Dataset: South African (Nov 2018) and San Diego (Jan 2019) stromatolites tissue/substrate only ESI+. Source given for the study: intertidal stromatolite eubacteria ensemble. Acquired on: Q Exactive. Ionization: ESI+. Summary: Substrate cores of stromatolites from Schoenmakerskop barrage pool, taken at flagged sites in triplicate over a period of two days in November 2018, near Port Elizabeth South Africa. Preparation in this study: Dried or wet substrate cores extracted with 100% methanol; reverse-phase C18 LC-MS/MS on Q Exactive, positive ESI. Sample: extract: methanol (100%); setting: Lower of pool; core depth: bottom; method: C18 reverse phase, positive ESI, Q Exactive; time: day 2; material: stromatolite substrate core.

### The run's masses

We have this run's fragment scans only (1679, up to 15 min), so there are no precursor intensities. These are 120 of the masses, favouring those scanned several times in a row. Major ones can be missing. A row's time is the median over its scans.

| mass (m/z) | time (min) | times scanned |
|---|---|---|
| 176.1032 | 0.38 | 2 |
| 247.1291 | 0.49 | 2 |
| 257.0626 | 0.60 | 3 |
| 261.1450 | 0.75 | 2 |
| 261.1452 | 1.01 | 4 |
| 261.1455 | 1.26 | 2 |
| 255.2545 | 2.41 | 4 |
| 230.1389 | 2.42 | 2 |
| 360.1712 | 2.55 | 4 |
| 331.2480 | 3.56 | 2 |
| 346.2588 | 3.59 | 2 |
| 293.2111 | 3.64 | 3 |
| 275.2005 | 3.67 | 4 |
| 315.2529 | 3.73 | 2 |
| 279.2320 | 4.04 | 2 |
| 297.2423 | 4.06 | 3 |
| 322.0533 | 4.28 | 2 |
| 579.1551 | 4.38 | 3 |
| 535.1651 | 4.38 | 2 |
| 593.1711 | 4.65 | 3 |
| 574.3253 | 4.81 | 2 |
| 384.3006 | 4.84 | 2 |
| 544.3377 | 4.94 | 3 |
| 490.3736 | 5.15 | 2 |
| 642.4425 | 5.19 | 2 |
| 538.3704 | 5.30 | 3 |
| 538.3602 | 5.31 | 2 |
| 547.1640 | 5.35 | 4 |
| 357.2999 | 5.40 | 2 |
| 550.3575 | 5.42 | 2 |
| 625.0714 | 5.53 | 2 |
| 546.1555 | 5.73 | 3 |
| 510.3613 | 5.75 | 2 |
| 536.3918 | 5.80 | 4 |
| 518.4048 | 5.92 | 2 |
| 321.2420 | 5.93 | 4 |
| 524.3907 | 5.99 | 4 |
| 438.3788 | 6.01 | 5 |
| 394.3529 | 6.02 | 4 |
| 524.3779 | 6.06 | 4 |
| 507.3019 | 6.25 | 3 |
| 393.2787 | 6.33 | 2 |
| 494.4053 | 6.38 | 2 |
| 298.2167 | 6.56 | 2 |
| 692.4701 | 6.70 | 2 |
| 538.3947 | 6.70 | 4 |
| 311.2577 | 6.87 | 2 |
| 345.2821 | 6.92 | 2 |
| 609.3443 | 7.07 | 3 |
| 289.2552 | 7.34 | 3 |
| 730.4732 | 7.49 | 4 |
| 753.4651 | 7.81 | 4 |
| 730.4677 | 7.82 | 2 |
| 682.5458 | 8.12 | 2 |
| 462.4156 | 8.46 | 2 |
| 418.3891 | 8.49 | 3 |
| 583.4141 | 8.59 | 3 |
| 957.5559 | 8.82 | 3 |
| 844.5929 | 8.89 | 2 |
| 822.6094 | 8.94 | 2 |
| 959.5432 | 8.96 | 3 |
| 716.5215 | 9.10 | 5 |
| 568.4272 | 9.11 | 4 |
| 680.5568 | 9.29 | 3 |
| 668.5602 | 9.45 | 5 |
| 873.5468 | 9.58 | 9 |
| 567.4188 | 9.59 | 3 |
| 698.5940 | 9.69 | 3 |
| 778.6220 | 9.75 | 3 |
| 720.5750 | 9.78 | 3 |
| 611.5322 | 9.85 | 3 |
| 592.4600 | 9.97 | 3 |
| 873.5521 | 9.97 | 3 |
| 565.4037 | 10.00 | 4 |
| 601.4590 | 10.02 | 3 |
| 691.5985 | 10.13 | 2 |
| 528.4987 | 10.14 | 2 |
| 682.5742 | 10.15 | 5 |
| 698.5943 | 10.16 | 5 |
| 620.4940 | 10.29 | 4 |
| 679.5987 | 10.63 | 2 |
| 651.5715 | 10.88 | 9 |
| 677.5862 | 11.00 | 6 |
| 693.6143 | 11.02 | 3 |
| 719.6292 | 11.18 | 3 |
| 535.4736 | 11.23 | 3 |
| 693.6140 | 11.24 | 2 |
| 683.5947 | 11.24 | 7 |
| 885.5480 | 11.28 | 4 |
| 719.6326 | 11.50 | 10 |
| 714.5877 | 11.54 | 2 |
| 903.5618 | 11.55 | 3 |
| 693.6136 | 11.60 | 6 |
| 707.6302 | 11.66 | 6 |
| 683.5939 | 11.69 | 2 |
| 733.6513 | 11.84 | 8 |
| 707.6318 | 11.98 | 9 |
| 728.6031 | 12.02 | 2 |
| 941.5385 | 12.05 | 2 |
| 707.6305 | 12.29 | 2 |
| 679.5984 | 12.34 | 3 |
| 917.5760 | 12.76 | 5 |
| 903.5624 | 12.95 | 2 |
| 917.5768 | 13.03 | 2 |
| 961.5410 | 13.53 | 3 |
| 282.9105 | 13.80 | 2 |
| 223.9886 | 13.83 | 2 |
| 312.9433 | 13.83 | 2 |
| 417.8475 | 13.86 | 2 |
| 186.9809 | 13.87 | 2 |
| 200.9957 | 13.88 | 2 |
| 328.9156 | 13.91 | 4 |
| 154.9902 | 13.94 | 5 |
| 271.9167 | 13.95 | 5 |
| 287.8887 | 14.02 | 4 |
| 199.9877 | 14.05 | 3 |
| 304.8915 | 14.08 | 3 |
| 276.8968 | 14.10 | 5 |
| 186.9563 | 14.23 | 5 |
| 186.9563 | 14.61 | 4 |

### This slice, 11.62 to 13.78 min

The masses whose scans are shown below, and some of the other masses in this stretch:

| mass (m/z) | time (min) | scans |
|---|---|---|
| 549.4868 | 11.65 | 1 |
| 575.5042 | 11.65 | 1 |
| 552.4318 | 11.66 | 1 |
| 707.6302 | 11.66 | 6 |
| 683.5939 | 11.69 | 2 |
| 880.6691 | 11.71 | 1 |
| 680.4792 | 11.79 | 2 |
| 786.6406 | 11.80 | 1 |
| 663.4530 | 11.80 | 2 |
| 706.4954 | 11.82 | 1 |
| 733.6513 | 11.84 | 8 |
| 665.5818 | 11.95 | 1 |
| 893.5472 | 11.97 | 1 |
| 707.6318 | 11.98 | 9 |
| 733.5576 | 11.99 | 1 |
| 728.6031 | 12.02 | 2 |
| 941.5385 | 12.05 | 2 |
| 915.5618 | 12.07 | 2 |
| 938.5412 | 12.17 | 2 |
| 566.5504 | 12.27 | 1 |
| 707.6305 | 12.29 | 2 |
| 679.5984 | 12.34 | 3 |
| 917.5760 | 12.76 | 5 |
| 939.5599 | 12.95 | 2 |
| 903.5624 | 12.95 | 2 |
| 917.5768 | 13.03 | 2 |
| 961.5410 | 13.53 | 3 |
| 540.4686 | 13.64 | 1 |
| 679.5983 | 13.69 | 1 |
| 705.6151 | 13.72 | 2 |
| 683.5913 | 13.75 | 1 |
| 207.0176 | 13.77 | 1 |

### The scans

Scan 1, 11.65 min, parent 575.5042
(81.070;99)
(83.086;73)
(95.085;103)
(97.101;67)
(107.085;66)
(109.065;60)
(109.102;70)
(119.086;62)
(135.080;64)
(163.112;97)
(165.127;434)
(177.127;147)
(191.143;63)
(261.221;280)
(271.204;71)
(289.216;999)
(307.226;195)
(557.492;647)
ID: Tentative composition C37H67O4+.
Peak assignments:
81.070 C6H9+
83.086 C6H11+
95.085 C7H11+
97.101 C7H13+
107.085 C8H11+
109.065 C7H9O+
109.102 C8H13+
119.086 C9H11+
135.080 C9H11O+
163.112 C11H15O+
165.127 C11H17O+
177.127 C12H17O+
191.143 C13H19O+
261.221 C18H29O+
289.216 C19H29O2+
307.226 C19H31O3+
557.492 C37H65O3+ loss of H2O

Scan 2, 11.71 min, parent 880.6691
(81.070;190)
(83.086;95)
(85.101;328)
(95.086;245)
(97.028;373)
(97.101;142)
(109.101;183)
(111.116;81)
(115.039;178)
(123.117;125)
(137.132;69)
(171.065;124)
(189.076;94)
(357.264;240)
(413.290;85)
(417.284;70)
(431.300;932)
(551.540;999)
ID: By mass alone: 137.132 C10H17+, 123.117 C9H15+, 115.039 C5H7O3+, 111.116 C8H15+, 109.101 C8H13+, 97.101 C7H13+, 97.028 C5H5O2+, 95.086 C7H11+, 85.101 C6H13+, 83.086 C6H11+, 81.070 C6H9+.

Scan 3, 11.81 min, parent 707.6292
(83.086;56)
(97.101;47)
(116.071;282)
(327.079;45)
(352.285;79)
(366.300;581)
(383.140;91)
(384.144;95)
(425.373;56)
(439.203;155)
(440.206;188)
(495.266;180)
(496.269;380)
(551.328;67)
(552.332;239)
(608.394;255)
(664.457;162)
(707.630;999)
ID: By mass alone: 116.071 C5H10NO2+, 97.101 C7H13+, 83.086 C6H11+.

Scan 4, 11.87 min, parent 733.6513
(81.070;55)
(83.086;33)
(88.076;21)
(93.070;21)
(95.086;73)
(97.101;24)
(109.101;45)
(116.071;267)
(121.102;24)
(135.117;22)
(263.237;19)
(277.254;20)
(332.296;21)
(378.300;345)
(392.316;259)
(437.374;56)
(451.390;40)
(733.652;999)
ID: By mass alone: 135.117 C10H15+, 121.102 C9H13+, 116.071 C5H10NO2+, 109.101 C8H13+, 97.101 C7H13+, 95.086 C7H11+, 93.070 C7H9+, 88.076 C4H10NO+, 83.086 C6H11+, 81.070 C6H9+.

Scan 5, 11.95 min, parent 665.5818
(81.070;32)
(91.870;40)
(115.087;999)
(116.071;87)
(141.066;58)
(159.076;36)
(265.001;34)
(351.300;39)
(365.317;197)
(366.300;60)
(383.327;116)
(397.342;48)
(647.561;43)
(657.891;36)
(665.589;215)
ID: Ion C40H77N2O5+, likely [M+H]+ of C40H76N2O5; structure open. Likely class: Carboxylic acids and derivatives.
Peak assignments:
115.087 C5H11N2O+
116.071 C5H10NO2+
141.066 C6H9N2O2+
365.317 C22H41N2O2+
366.300 C22H40NO3+
383.327 C22H43N2O3+
397.342 C23H45N2O3+
665.589 C40H77N2O5+ (precursor)
Chance of each structure for C40H76N2O5 [M+H]+:
CCCCCCCCC=CCCCCCCCC(=O)OC(CCCCCCCCCCCCCC)CC(=O)NC(CCCN)C(=O)O (in silico): 0.18
CCCCCCCCC=CCCCCCCCC(=O)OC(CCCCCCCC)CCCCCCCC(=O)NC(CCCN)C(=O)O: 0.09
none of these: 0.73

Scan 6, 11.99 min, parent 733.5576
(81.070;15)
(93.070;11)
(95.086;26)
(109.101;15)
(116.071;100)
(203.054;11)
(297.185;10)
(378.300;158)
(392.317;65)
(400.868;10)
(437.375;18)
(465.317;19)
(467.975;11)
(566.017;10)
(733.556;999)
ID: Tentative composition C42H78NaO8+. Another ion of the same compound would help confirm this.

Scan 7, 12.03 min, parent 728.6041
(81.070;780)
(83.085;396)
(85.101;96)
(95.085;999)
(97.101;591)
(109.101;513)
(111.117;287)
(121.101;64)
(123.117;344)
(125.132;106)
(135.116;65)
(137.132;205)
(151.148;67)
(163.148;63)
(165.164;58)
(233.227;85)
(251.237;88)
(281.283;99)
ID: Tentative composition C42H82NO8+.
Peak assignments:
81.070 C6H9+
83.085 C6H11+
85.101 C6H13+
95.085 C7H11+
97.101 C7H13+
109.101 C8H13+
111.117 C8H15+
121.101 C9H13+
123.117 C9H15+
125.132 C9H17+
135.116 C10H15+
137.132 C10H17+
151.148 C11H19+
163.148 C12H19+
165.164 C12H21+
233.227 C17H29+
251.237 C17H31O+
281.283 C19H37O+

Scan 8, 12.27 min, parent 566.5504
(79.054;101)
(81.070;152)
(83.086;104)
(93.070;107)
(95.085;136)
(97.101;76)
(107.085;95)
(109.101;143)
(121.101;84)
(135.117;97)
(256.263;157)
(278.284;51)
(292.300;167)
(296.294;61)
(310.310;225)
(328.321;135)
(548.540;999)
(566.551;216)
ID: Ion C36H72NO3+, likely [M+H]+ of C36H71NO3; structure open.
Peak assignments:
79.054 C6H7+
81.070 C6H9+
83.086 C6H11+
93.070 C7H9+
95.085 C7H11+
97.101 C7H13+
107.085 C8H11+
109.101 C8H13+
121.101 C9H13+
135.117 C10H15+
256.263 C16H34NO+
278.284 C19H36N+
292.300 C20H38N+
296.294 C19H38NO+
310.310 C20H40NO+
328.321 C20H42NO2+
548.540 C36H70NO2+ loss of H2O
566.551 C36H72NO3+ (precursor)

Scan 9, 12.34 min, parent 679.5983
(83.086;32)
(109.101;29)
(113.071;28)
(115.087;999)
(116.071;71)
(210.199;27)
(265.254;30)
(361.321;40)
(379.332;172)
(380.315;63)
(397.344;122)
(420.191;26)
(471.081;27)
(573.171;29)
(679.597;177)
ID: Ion C41H79N2O5+, likely [M+H]+ of C41H78N2O5; structure open. Likely class: Carboxylic acids and derivatives.
Peak assignments:
115.087 C5H11N2O+
116.071 C5H10NO2+
379.332 C23H43N2O2+
380.315 C23H42NO3+
397.344 C23H45N2O3+
679.597 C41H79N2O5+ (precursor)
Chance of each structure for C41H78N2O5 [M+H]+:
CCCCCCCCC=CCCCCCCCC(=O)OC(CCCCCCCCCCCCCCC)CC(=O)NC(CCCN)C(=O)O (in silico): 0.10
CCCCCCCCC=CCCCCCCCC(=O)OC(CCCCCCCCC)CCCCCCCC(=O)NC(CCCN)C(=O)O: 0.10
none of these: 0.80

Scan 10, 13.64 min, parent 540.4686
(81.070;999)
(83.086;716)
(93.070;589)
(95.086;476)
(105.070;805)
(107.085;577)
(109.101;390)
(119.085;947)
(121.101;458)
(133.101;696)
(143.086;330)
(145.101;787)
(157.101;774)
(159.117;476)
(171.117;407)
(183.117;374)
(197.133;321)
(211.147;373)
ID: By mass alone: 171.117 C13H15+, 159.117 C12H15+, 157.101 C12H13+, 145.101 C11H13+, 143.086 C11H11+, 133.101 C10H13+, 121.101 C9H13+, 119.085 C9H11+, 109.101 C8H13+, 107.085 C8H11+, 105.070 C8H9+, 95.086 C7H11+, 93.070 C7H9+, 83.086 C6H11+, 81.070 C6H9+.

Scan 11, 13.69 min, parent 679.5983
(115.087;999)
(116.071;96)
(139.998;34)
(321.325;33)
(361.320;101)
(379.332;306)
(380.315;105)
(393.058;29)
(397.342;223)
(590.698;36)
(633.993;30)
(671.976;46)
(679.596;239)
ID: Ion C41H79N2O5+, likely [M+H]+ of C41H78N2O5; structure open. Likely class: Carboxylic acids and derivatives.
Peak assignments:
115.087 C5H11N2O+
116.071 C5H10NO2+
361.320 C23H41N2O+
379.332 C23H43N2O2+
380.315 C23H42NO3+
397.342 C23H45N2O3+
679.596 C41H79N2O5+ (precursor)
Chance of each structure for C41H78N2O5 [M+H]+:
CCCCCCCCC=CCCCCCCCC(=O)OC(CCCCCCCCCCCCCCC)CC(=O)NC(CCCN)C(=O)O (in silico): 0.10
CCCCCCCCC=CCCCCCCCC(=O)OC(CCCCCCCCC)CCCCCCCC(=O)NC(CCCN)C(=O)O: 0.10
none of these: 0.80

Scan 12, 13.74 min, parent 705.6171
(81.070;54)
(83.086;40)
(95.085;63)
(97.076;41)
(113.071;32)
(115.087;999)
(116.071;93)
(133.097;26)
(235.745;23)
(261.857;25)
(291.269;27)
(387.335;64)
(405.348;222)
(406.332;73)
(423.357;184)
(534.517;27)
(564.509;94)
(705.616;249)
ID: Ion C43H81N2O5+, likely [M+H]+ of C43H80N2O5; structure open. Likely class: Carboxylic acids and derivatives.
Peak assignments:
81.070 C6H9+
83.086 C6H11+
95.085 C7H11+
97.076 C5H9N2+
115.087 C5H11N2O+
116.071 C5H10NO2+
405.348 C25H45N2O2+
406.332 C25H44NO3+
423.357 C25H47N2O3+
705.616 C43H81N2O5+ (precursor)
Chance of each structure for C43H80N2O5 [M+H]+:
CCCCCCCCC=CCCCCCCCC(=O)OC(CCCCCCCC=CCCCCCCCC)CC(=O)NC(CCCN)C(=O)O (in silico): 0.19
CCCCCCCCC=CCCCCCCCC(=O)OC(C=CCCCCCCCC)CCCCCCCCC(=O)NC(CCCN)C(=O)O: 0.06
none of these: 0.75

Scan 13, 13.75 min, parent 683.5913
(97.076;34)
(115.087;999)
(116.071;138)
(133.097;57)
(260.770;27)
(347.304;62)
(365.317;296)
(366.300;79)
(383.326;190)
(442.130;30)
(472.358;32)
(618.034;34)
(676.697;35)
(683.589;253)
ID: Ion C40H79N2O6+, likely [M+H]+ of C40H78N2O6; structure open. Likely class: Carboxylic acids and derivatives.
Peak assignments:
115.087 C5H11N2O+
116.071 C5H10NO2+
133.097 C5H13N2O2+
365.317 C22H41N2O2+
366.300 C22H40NO3+
383.326 C22H43N2O3+
683.589 C40H79N2O6+ (precursor)

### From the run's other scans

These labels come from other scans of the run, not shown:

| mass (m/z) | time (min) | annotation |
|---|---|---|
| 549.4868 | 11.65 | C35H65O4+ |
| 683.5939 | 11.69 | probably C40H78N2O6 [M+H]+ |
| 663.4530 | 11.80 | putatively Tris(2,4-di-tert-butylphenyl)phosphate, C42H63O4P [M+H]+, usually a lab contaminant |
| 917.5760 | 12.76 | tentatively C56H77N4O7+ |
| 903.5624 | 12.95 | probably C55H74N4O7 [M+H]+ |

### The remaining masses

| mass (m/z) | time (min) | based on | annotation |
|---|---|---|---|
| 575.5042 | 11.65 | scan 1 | tentatively C37H67O4+ |
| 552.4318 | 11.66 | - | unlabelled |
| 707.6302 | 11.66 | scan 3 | unlabelled |
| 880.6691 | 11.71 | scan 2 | unlabelled |
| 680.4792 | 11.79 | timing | probably [M+NH4]+ of the molecule that gives 663.4530 (putatively Tris(2,4-di-tert-butylphenyl)phosphate), usually a lab contaminant |
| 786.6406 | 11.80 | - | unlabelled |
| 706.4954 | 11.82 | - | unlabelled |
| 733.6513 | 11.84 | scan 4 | unlabelled |
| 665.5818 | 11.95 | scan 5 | probably C40H76N2O5 [M+H]+ |
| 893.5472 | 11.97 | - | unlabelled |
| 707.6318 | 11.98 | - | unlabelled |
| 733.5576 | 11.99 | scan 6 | tentatively C42H78NaO8+ |
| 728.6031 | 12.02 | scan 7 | tentatively C42H82NO8+ |
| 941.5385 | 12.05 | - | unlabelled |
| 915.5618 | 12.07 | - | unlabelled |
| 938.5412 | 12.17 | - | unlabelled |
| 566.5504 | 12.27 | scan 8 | probably C36H71NO3 [M+H]+ |
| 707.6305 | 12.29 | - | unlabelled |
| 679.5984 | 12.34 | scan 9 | probably C41H78N2O5 [M+H]+ |
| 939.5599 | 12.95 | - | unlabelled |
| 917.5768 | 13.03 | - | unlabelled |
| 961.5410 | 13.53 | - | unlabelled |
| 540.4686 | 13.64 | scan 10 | unlabelled |
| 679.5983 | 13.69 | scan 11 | probably C41H78N2O5 [M+H]+ |
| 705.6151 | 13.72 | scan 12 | probably C43H80N2O5 [M+H]+ |
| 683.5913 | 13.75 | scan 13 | probably C40H78N2O6 [M+H]+ |
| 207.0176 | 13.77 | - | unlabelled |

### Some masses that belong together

- At 11.80 min, 2 masses probably come from one molecule, putatively Tris(2,4-di-tert-butylphenyl)phosphate (C42H63O4P), usually a lab contaminant: 663.4530 [M+H]+ and 680.4792 [M+NH4]+.